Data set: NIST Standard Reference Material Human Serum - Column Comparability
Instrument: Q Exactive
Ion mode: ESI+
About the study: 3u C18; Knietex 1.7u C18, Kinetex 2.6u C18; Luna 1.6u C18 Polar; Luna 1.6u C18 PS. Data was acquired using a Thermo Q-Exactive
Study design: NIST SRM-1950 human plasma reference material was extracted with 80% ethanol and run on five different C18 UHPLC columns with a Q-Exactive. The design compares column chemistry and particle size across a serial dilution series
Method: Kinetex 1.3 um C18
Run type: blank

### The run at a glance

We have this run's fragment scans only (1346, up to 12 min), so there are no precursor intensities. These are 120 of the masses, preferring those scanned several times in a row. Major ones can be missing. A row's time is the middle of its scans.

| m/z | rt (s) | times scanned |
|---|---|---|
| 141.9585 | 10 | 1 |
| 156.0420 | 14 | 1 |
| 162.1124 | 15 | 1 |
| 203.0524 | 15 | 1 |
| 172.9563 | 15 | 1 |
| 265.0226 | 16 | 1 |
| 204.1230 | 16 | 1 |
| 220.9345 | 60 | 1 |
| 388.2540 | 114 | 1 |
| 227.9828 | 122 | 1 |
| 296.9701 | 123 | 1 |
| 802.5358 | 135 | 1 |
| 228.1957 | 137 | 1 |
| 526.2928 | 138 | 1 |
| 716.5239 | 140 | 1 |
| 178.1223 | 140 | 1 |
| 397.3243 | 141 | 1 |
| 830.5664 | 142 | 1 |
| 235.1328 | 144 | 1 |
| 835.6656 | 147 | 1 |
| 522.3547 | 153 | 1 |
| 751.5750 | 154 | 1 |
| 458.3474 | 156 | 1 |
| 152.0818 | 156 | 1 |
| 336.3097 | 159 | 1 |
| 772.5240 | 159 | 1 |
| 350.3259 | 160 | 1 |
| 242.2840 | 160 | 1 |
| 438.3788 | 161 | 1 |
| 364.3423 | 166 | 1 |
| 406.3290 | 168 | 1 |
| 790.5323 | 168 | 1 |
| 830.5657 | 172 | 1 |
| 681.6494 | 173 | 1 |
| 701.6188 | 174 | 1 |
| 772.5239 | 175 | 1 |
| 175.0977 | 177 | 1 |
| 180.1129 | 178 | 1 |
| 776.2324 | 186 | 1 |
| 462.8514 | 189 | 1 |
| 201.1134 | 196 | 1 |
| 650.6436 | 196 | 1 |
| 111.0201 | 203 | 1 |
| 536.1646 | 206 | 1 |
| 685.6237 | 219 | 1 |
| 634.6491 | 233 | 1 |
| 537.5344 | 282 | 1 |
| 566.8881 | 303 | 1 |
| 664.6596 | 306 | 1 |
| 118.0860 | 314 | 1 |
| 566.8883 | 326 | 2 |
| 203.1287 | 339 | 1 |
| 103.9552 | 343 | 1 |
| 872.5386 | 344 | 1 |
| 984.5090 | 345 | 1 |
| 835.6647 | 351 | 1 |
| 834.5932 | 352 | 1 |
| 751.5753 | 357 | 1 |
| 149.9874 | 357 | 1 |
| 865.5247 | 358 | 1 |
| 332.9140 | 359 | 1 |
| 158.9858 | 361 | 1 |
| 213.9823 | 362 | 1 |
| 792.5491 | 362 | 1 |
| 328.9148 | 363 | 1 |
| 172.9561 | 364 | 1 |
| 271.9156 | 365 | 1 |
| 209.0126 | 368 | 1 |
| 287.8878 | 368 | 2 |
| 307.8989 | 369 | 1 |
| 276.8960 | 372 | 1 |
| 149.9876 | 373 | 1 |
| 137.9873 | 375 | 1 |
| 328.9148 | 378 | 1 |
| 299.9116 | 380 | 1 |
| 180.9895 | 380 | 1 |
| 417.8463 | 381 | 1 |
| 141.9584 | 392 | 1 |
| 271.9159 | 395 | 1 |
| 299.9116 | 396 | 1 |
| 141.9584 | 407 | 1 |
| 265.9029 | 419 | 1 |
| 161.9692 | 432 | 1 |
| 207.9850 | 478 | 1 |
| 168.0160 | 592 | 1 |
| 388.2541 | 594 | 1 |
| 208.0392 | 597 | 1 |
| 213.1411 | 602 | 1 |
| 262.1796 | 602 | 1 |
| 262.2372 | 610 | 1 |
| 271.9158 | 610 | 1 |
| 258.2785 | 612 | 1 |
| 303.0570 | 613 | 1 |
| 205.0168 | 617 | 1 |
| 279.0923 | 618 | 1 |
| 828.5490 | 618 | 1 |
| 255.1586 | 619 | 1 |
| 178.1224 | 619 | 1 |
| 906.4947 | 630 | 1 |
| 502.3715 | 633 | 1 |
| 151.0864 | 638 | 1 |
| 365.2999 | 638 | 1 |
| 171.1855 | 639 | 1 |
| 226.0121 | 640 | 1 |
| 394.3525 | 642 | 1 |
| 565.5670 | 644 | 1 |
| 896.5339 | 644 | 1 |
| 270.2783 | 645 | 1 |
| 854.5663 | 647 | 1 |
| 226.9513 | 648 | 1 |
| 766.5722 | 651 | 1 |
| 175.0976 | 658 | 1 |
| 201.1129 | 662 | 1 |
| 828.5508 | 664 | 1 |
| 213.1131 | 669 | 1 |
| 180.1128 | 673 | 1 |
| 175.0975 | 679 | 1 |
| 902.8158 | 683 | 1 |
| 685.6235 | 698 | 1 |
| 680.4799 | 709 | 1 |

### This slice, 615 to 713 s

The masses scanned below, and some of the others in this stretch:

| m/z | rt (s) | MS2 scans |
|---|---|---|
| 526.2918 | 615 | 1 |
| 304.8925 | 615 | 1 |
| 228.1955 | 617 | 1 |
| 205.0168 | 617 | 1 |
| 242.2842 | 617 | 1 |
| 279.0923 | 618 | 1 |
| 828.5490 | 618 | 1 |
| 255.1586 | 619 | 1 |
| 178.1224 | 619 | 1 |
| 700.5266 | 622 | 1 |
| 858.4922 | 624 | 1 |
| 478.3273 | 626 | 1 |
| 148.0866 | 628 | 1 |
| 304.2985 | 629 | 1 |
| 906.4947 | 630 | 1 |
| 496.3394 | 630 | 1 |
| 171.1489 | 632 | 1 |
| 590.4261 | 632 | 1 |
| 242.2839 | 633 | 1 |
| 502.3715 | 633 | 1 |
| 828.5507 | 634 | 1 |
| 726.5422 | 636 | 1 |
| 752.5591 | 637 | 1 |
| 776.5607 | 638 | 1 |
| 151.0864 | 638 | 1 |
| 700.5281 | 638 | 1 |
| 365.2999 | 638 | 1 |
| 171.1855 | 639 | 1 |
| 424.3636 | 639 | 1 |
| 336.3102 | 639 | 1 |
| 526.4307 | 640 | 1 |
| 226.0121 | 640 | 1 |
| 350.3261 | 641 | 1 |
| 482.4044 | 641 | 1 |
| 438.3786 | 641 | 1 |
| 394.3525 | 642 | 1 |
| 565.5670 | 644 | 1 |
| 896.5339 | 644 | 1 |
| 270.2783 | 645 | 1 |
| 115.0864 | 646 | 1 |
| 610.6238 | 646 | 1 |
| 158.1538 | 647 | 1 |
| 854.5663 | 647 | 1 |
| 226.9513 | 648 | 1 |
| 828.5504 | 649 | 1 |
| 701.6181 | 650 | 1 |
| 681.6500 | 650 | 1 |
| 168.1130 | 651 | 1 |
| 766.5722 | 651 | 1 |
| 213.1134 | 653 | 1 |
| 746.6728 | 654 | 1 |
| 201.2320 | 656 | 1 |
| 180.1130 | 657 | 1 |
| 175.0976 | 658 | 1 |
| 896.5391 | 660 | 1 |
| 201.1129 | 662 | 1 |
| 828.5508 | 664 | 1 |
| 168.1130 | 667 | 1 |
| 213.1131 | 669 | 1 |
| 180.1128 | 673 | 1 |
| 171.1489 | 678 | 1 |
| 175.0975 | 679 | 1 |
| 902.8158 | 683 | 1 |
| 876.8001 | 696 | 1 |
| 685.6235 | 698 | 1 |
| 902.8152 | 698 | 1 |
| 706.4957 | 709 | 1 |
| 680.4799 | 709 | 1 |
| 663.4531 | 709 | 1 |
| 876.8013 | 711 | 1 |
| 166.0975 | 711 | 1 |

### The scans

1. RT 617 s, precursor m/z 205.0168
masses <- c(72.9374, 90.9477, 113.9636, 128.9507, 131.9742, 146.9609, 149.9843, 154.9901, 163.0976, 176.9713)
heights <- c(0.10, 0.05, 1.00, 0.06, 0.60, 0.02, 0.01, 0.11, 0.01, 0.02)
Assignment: Likely inorganic or metal-containing ion. Confidence 0.80.

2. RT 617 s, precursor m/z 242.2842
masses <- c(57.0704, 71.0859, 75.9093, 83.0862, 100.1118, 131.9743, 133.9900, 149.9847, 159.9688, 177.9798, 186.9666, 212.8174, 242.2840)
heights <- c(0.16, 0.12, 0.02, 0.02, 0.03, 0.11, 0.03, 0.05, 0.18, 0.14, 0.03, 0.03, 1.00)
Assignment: Composition C16H36N+; not identified further.

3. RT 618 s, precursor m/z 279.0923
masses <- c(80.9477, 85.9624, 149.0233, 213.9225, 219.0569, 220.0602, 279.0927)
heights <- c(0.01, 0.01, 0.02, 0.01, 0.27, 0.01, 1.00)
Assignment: Best ion formula, uncertain: C18H16OP+.

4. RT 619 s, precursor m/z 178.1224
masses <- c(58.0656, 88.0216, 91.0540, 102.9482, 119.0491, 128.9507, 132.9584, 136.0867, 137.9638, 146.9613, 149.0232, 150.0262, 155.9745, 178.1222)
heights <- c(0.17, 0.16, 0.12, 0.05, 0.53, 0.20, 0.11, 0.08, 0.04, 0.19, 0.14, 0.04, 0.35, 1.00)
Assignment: Composition C11H16NO+; not identified further.

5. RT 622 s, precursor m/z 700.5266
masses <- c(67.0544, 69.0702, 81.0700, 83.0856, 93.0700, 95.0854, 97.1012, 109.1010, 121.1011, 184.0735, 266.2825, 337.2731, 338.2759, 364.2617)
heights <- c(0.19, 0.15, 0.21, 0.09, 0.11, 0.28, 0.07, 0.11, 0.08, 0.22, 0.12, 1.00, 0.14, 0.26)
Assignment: Composition C39H75NO7P+; not identified further. Confidence 1.00. Likely class: Glycerophospholipids.
Fragment ions:
- 67.0544: C5H7+
- 69.0702: C5H9+
- 81.0700: C6H9+
- 83.0856: C6H11+
- 93.0700: C7H9+
- 95.0854: C7H11+
- 97.1012: C7H13+
- 109.1010: C8H13+
- 121.1011: C9H13+
- 184.0735: C5H15NO4P+
- 337.2731: C21H37O3+

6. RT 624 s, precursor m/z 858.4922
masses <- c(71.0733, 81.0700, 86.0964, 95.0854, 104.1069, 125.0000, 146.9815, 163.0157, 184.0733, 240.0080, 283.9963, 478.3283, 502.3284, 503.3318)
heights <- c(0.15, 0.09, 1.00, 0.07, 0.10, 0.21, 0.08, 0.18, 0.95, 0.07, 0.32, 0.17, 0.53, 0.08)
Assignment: Not annotated.

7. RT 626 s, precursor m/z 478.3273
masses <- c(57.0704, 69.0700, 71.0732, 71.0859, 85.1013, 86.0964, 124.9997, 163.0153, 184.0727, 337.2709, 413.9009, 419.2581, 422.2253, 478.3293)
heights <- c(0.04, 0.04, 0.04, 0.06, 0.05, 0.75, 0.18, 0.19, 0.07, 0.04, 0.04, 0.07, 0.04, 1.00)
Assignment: Lipid LPC 16:0 (C24H50NO7P, [M+H-H2O]+); chains and positions are not fixed. Confidence 0.93.
Fragment ions:
- 57.0704: C4H9+
- 69.0700: C5H9+
- 71.0859: C5H11+
- 85.1013: C6H13+
- 86.0964: C5H12N+
- 124.9997: C2H6O4P+
- 163.0153: C5H8O4P+
- 184.0727: C5H15NO4P+
- 419.2581: C21H40O6P+ (loss of C3H9N)
- 478.3293: precursor

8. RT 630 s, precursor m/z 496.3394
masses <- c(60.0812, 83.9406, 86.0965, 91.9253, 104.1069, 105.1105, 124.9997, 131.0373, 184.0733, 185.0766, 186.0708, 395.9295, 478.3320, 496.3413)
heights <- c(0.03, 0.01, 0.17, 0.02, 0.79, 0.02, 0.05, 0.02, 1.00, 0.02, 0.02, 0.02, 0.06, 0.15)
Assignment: Comes out with scan 7, and together they fit one molecule, C24H50NO7P, as [M+H-H2O]+ there and [M+H]+ here. Level 3: LPC 16:0 | C24H50NO7P | [M+H]+.
Fragment ions:
- 86.0965: C5H12N+
- 104.1069: C5H14NO+
- 124.9997: C2H6O4P+
- 184.0733: C5H15NO4P+
- 496.3413: precursor

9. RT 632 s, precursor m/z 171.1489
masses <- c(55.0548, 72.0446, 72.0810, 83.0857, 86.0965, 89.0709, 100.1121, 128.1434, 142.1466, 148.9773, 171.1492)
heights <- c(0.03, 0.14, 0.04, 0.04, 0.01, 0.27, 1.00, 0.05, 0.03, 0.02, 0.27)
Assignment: Ion C9H19N2O+, likely [M+H]+ of C9H18N2O; structure open. Confidence 0.89.
Fragment ions:
- 72.0446: C3H6NO+ (loss of C6H13N)
- 89.0709: C3H9N2O+ (loss of C6H10)
- 100.1121: C6H14N+ (loss of C3H5NO)
- 128.1434: C8H18N+ (loss of HNCO)
- 171.1492: precursor

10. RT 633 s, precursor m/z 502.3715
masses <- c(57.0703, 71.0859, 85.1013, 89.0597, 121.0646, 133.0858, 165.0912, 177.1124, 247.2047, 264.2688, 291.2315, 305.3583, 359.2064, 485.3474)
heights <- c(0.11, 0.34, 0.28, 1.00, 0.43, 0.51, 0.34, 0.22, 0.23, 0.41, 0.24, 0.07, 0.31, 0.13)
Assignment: Composition C27H52NO7+; not identified further. Confidence 1.00. Likely class: Benzene and substituted derivatives.
Fragment ions:
- 57.0703: C4H9+
- 71.0859: C5H11+
- 85.1013: C6H13+
- 121.0646: C8H9O+
- 165.0912: C10H13O2+
- 247.2047: C17H27O+
- 264.2688: C18H34N+
- 359.2064: C18H31O7+
- 485.3474: C27H49O7+ (loss of NH3)

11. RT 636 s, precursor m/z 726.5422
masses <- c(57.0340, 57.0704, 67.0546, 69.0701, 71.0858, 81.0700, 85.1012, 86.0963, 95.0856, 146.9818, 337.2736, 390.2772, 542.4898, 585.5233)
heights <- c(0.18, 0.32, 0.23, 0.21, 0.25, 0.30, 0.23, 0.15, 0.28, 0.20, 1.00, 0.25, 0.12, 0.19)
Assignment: Lipid PE O-36:4 (C41H76NO7P, [M+H]+); chains and positions are not fixed. Confidence 0.92.
Fragment ions:
- 57.0340: C3H5O+
- 57.0704: C4H9+
- 67.0546: C5H7+
- 69.0701: C5H9+
- 71.0858: C5H11+
- 81.0700: C6H9+
- 85.1012: C6H13+
- 86.0963: C5H12N+
- 95.0856: C7H11+
- 337.2736: C21H37O3+
- 585.5233: C39H69O3+

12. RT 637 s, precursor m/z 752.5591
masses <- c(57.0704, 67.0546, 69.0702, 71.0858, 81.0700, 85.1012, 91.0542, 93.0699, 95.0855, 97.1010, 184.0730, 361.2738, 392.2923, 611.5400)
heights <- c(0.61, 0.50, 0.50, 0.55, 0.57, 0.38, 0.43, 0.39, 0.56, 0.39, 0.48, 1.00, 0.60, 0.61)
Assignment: Composition C43H79NO7P+; not identified further. Confidence 0.99. Likely class: Glycerophospholipids.
Fragment ions:
- 57.0704: C4H9+
- 67.0546: C5H7+
- 69.0702: C5H9+
- 71.0858: C5H11+
- 81.0700: C6H9+
- 85.1012: C6H13+
- 91.0542: C7H7+
- 93.0699: C7H9+
- 95.0855: C7H11+
- 97.1010: C7H13+
- 184.0730: C5H15NO4P+
- 361.2738: C23H37O3+
- 611.5400: C41H71O3+

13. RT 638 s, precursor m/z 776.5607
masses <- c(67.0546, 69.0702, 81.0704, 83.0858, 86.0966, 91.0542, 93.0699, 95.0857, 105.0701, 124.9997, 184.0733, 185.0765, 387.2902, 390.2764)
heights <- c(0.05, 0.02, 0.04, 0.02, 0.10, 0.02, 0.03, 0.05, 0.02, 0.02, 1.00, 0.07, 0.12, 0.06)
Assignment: Composition C45H79NO7P+; not identified further. Confidence 0.98. Likely class: Glycerophospholipids.
Fragment ions:
- 67.0546: C5H7+
- 81.0704: C6H9+
- 86.0966: C5H12N+
- 95.0857: C7H11+
- 184.0733: C5H15NO4P+
- 387.2902: C25H39O3+
- 390.2764: C20H41NO4P+

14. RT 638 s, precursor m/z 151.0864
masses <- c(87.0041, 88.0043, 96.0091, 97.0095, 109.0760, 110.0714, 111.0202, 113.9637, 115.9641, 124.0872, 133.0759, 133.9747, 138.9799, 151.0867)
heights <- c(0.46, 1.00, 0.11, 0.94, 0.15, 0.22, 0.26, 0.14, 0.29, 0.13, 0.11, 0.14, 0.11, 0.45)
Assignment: Best ion formula, uncertain: C8H11N2O+.

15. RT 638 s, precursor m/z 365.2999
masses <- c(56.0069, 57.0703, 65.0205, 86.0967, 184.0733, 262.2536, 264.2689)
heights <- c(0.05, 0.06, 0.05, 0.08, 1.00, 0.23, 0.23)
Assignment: Unknown.

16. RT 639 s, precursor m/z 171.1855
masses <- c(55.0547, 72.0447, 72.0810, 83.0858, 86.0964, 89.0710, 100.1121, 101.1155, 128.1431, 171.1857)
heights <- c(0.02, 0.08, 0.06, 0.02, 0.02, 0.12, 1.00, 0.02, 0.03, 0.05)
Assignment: Ion C10H23N2+, likely [M+H]+ of C10H22N2; structure open. Confidence 0.90.
Fragment ions:
- 72.0810: C4H10N+ (loss of C6H13N)
- 100.1121: C6H14N+ (loss of C4H9N)
- 171.1857: precursor

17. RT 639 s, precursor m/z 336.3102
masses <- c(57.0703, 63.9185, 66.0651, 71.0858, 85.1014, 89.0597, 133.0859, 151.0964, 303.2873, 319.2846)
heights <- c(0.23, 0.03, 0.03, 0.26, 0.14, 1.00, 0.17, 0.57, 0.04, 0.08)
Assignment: Triethylene Glycol Monododecyl Ether, CCCCCCCCCCCCOCCOCCOCCO or a close isomer (C18H38O4, [M+NH4]+). Confidence 0.97. Likely class: Organooxygen compounds.
Possible structures for C18H38O4 [M+NH4]+ (probability):
- Triethylene Glycol Monododecyl Ether, CCCCCCCCCCCCOCCOCCOCCO 44%
- 2-[2-[2-(10-methylundecoxy)ethoxy]ethoxy]ethanol, CC(C)CCCCCCCCCOCCOCCOCCO 3%
- other 53%
Fragment ions:
- 57.0703: C4H9+
- 71.0858: C5H11+
- 85.1014: C6H13+
- 151.0964: C6H15O4+
- 319.2846: C18H39O4+ (loss of NH3)

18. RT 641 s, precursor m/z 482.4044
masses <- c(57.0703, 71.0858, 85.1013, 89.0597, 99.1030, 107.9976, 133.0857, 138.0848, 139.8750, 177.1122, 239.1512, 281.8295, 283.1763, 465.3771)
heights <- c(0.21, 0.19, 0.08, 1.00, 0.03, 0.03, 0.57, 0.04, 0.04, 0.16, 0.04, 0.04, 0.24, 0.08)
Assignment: Ion C25H56NO7+, likely [M+NH4]+ of C25H52O7; structure open. Confidence 0.97. Likely class: Organooxygen compounds.
Fragment ions:
- 57.0703: C4H9+
- 71.0858: C5H11+
- 85.1013: C6H13+
- 283.1763: C12H27O7+
- 465.3771: C25H53O7+ (loss of NH3)

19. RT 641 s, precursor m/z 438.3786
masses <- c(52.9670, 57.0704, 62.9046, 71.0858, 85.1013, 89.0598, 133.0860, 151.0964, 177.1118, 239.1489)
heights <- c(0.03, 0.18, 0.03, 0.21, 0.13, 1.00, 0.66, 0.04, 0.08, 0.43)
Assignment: Ion C23H52NO6+, likely [M+NH4]+ of C23H48O6; structure open. Confidence 0.91. Likely class: Organooxygen compounds.
Fragment ions:
- 57.0704: C4H9+
- 71.0858: C5H11+
- 85.1013: C6H13+
- 239.1489: C10H23O6+

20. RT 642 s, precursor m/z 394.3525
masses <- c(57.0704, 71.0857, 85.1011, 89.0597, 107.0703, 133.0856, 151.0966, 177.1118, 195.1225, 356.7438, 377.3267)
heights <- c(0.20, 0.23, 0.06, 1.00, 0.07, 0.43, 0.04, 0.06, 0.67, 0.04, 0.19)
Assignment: Ion C21H48NO5+, likely [M+NH4]+ of C21H44O5; structure open. Confidence 0.99. Likely class: Organooxygen compounds.
Fragment ions:
- 57.0704: C4H9+
- 71.0857: C5H11+
- 85.1011: C6H13+
- 107.0703: C4H11O3+
- 151.0966: C6H15O4+
- 195.1225: C8H19O5+
- 377.3267: C21H45O5+ (loss of NH3)

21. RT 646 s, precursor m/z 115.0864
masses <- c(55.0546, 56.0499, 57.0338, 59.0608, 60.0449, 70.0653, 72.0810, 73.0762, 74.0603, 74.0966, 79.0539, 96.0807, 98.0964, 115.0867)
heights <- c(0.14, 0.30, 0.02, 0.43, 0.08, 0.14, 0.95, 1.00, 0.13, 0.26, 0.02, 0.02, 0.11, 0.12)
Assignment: Ion C5H11N2O+, likely [M+H]+ of C5H10N2O; structure open. Confidence 0.92.
Fragment ions:
- 55.0546: C4H7+ (loss of CH4N2O)
- 56.0499: C3H6N+ (loss of C2H5NO)
- 59.0608: C2H7N2+ (loss of C3H4O)
- 60.0449: C2H6NO+ (loss of C3H5N)
- 70.0653: C4H8N+ (loss of CH3NO)
- 72.0810: C4H10N+ (loss of HNCO)
- 73.0762: C3H9N2+ (loss of C2H2O)
- 74.0603: C3H8NO+ (loss of C2H3N)
- 115.0867: precursor

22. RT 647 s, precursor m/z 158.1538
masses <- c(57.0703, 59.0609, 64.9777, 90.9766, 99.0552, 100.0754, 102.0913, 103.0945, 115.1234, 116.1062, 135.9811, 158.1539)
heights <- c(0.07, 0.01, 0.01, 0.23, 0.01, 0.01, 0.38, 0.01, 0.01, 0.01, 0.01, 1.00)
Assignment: Ion C9H20NO+, likely [M+H]+ of C9H19NO; structure open. Confidence 0.99.
Fragment ions:
- 57.0703: C4H9+
- 102.0913: C5H12NO+ (loss of C4H8)
- 158.1539: precursor

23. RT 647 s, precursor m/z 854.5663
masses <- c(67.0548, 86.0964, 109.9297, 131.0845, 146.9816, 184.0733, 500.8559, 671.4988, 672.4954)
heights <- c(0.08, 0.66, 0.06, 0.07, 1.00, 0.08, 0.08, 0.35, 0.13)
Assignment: Tentatively the lipid PC 40:7 (C48H82NO8P, [M+Na]+). Confidence 0.58.
Fragment ions:
- 67.0548: C5H7+
- 86.0964: C5H12N+
- 131.0845: C10H11+
- 146.9816: C2H5NaO4P+

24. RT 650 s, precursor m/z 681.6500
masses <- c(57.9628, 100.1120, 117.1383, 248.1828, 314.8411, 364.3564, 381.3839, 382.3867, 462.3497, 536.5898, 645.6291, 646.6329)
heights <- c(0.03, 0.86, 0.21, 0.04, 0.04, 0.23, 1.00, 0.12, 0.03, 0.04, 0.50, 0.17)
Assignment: Ion C42H85N2O4+, likely [M+H]+ of C42H84N2O4; structure open. Confidence 0.98. Likely class: Fatty Acyls.
Fragment ions:
- 100.1120: C6H14N+
- 117.1383: C6H17N2+
- 364.3564: C24H46NO+
- 381.3839: C24H49N2O+
- 645.6291: C42H81N2O2+ (loss of 2 H2O)

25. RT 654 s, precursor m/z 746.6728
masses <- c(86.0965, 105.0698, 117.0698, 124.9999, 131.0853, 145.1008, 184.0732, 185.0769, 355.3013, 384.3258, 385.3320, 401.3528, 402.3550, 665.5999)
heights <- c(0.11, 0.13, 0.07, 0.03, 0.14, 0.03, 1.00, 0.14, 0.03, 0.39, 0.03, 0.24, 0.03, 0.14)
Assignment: Unknown.

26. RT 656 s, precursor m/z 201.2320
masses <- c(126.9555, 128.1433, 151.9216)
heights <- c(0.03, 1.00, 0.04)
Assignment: Ion C12H29N2+, likely [M+H]+ of C12H28N2; structure open. Confidence 0.86. Likely class: Organonitrogen compounds.
Fragment ions:
- 128.1433: C8H18N+ (loss of C4H11N)

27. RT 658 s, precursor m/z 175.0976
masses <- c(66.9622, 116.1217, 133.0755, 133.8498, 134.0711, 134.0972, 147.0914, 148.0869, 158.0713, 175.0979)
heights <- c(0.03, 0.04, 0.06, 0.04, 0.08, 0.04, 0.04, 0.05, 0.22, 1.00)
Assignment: Composition C9H11N4+; not identified further. Confidence 1.00.
Fragment ions:
- 133.0755: C8H9N2+ (loss of CH2N2)
- 134.0711: C7H8N3+ (loss of C2H3N)
- 148.0869: C8H10N3+ (loss of HCN)
- 158.0713: C9H8N3+ (loss of NH3)
- 175.0979: precursor

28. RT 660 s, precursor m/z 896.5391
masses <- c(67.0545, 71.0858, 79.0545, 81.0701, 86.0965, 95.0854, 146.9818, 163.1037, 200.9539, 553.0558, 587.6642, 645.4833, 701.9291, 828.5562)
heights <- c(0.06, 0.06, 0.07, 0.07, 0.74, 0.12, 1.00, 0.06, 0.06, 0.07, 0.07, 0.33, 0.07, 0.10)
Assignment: No confident match or formula.

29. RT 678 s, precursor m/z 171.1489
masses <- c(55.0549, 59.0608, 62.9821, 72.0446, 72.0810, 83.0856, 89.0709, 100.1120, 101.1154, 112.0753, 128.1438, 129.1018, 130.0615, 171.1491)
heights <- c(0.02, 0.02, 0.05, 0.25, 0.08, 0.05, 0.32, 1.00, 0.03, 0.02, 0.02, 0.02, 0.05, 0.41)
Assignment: Ion C9H19N2O+, likely [M+H]+ of C9H18N2O; structure open. Confidence 0.92.
Fragment ions:
- 72.0446: C3H6NO+ (loss of C6H13N)
- 72.0810: C4H10N+ (loss of C5H9NO)
- 83.0856: C6H11+ (loss of C3H8N2O)
- 89.0709: C3H9N2O+ (loss of C6H10)
- 100.1120: C6H14N+ (loss of C3H5NO)
- 171.1491: precursor

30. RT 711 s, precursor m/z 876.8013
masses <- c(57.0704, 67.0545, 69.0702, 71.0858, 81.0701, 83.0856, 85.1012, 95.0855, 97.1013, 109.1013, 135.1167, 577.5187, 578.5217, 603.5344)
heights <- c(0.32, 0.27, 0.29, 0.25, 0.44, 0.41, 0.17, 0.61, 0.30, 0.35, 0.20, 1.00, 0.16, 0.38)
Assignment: triacylglycerol; TG 52:2; C55H102O6; [M+NH4]+. Sum composition; the individual chains are not resolved.
Fragment ions:
- 57.0704: C4H9+
- 67.0545: C5H7+
- 69.0702: C5H9+
- 71.0858: C5H11+
- 81.0701: C6H9+
- 83.0856: C6H11+
- 85.1012: C6H13+
- 95.0855: C7H11+
- 97.1013: C7H13+
- 109.1013: C8H13+
- 135.1167: C10H15+
- 577.5187: C37H69O4+
- 603.5344: C39H71O4+

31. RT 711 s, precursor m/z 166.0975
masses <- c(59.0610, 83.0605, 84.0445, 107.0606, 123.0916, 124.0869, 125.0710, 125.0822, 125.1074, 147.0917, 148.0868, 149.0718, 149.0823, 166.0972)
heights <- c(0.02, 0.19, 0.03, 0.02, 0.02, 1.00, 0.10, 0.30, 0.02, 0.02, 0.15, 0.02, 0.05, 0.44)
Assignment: Ion C8H12N3O+, likely [M+H]+ of C8H11N3O; structure open. Confidence 0.89.
Possible structures for C8H11N3O [M+H]+ (probability):
- N-(2,5-dimethylpyrimidin-4-yl)acetamide, CC(=O)Nc1nc(C)ncc1C (in silico) 9%
- CC(=O)Nc1cnc(C)nc1C (in silico) 4%
- CC(=O)Nc1nc(C)cnc1C (in silico) 4%
- other 83%
Fragment ions:
- 83.0605: C4H7N2+ (loss of C4H5NO)
- 124.0869: C6H10N3+ (loss of C2H2O)
- 125.0710: C6H9N2O+ (loss of C2H3N)
- 148.0868: C8H10N3+ (loss of H2O)
- 166.0972: precursor

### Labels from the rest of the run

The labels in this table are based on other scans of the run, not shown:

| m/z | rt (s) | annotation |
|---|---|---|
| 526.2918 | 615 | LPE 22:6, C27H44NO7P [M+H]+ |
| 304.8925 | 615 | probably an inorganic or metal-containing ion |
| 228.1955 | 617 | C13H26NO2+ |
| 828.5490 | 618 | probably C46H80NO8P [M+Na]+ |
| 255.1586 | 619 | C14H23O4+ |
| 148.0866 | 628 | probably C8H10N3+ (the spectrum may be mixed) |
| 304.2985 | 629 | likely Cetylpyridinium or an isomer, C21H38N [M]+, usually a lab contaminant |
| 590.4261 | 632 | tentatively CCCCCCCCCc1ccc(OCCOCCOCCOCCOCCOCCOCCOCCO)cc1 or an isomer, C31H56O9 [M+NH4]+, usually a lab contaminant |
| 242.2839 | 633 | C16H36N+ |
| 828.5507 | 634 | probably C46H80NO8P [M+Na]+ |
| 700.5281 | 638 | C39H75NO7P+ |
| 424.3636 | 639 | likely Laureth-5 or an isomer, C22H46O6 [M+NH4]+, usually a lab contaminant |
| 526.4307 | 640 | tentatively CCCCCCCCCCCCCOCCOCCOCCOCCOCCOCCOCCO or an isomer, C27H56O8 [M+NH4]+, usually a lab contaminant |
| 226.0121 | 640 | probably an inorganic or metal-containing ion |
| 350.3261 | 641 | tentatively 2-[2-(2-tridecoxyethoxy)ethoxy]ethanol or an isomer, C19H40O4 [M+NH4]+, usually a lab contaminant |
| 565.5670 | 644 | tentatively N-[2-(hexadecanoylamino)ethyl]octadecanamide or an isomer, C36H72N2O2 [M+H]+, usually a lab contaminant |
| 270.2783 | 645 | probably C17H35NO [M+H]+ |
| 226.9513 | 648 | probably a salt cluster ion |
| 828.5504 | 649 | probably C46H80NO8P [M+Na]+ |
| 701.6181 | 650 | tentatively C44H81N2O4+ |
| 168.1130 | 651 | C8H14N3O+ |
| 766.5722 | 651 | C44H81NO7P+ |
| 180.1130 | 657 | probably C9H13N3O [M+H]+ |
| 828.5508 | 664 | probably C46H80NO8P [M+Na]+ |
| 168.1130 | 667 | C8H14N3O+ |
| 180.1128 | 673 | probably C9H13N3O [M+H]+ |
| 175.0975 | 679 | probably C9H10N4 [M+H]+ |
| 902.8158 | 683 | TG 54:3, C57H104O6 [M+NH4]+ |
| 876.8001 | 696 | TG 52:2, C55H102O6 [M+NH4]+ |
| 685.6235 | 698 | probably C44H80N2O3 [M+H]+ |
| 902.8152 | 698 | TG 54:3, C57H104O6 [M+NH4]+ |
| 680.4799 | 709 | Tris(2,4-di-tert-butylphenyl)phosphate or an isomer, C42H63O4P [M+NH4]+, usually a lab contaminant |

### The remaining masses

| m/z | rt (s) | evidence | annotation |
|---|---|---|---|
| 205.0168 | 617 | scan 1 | probably an inorganic or metal-containing ion |
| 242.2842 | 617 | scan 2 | probably C16H36N+ |
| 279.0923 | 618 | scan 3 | tentatively C18H16OP+ |
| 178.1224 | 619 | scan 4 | probably C11H16NO+ |
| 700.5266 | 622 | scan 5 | C39H75NO7P+ |
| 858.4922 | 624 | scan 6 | unknown |
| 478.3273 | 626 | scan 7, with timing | probably [M+H-H2O]+ of the molecule that gives 496.3394 (LPC 16:0) |
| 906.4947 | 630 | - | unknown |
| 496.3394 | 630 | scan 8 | LPC 16:0, C24H50NO7P [M+H]+ |
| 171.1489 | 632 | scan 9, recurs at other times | probably C9H18N2O [M+H]+ (perhaps background, or a peak's tail) |
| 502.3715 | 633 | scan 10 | C27H52NO7+ |
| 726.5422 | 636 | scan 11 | PE O-36:4, C41H76NO7P [M+H]+ |
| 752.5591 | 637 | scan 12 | C43H79NO7P+ |
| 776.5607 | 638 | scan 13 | C45H79NO7P+ |
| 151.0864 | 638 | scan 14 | tentatively C8H11N2O+ |
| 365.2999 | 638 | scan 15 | unknown |
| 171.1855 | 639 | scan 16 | probably C10H22N2 [M+H]+ |
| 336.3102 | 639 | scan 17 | Triethylene Glycol Monododecyl Ether or an isomer, C18H38O4 [M+NH4]+, usually a lab contaminant |
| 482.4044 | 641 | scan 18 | probably C25H52O7 [M+NH4]+, in a PEG-type series, so probably a contaminant |
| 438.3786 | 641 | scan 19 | probably C23H48O6 [M+NH4]+, in a PEG-type series, so probably a contaminant |
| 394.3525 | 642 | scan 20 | probably C21H44O5 [M+NH4]+, in a PEG-type series, so probably a contaminant |
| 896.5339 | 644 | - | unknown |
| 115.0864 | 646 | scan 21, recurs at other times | probably C5H10N2O [M+H]+ (perhaps background, or a peak's tail) |
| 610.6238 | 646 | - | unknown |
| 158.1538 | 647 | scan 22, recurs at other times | probably C9H19NO [M+H]+ (perhaps background, or a peak's tail) |
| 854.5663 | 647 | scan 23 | tentatively PC 40:7, C48H82NO8P [M+Na]+ |
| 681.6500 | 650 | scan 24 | probably C42H84N2O4 [M+H]+ |
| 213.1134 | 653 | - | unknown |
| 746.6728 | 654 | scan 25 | unknown |
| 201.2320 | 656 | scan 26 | probably C12H28N2 [M+H]+ |
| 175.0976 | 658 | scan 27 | C9H11N4+ |
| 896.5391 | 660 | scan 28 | unknown |
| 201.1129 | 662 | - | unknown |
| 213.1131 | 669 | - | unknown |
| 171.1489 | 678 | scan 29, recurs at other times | probably C9H18N2O [M+H]+ (perhaps background, or a peak's tail) |
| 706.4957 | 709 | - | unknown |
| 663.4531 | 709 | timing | probably [M+H]+ of the molecule that gives 680.4799 (Tris(2,4-di-tert-butylphenyl)phosphate or an isomer), usually a lab contaminant |
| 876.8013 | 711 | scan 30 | TG 52:2, C55H102O6 [M+NH4]+ |
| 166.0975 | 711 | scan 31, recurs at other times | probably C8H11N3O [M+H]+ (perhaps background, or a peak's tail) |

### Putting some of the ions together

- At 630 s, 2 masses probably come from one molecule, LPC 16:0 (C24H50NO7P): 496.3394 [M+H]+ and 478.3273 [M+H-H2O]+.
- At 709 s, 2 masses probably come from one molecule, Tris(2,4-di-tert-butylphenyl)phosphate or an isomer (C42H63O4P), usually a lab contaminant: 680.4799 [M+NH4]+ and 663.4531 [M+H]+.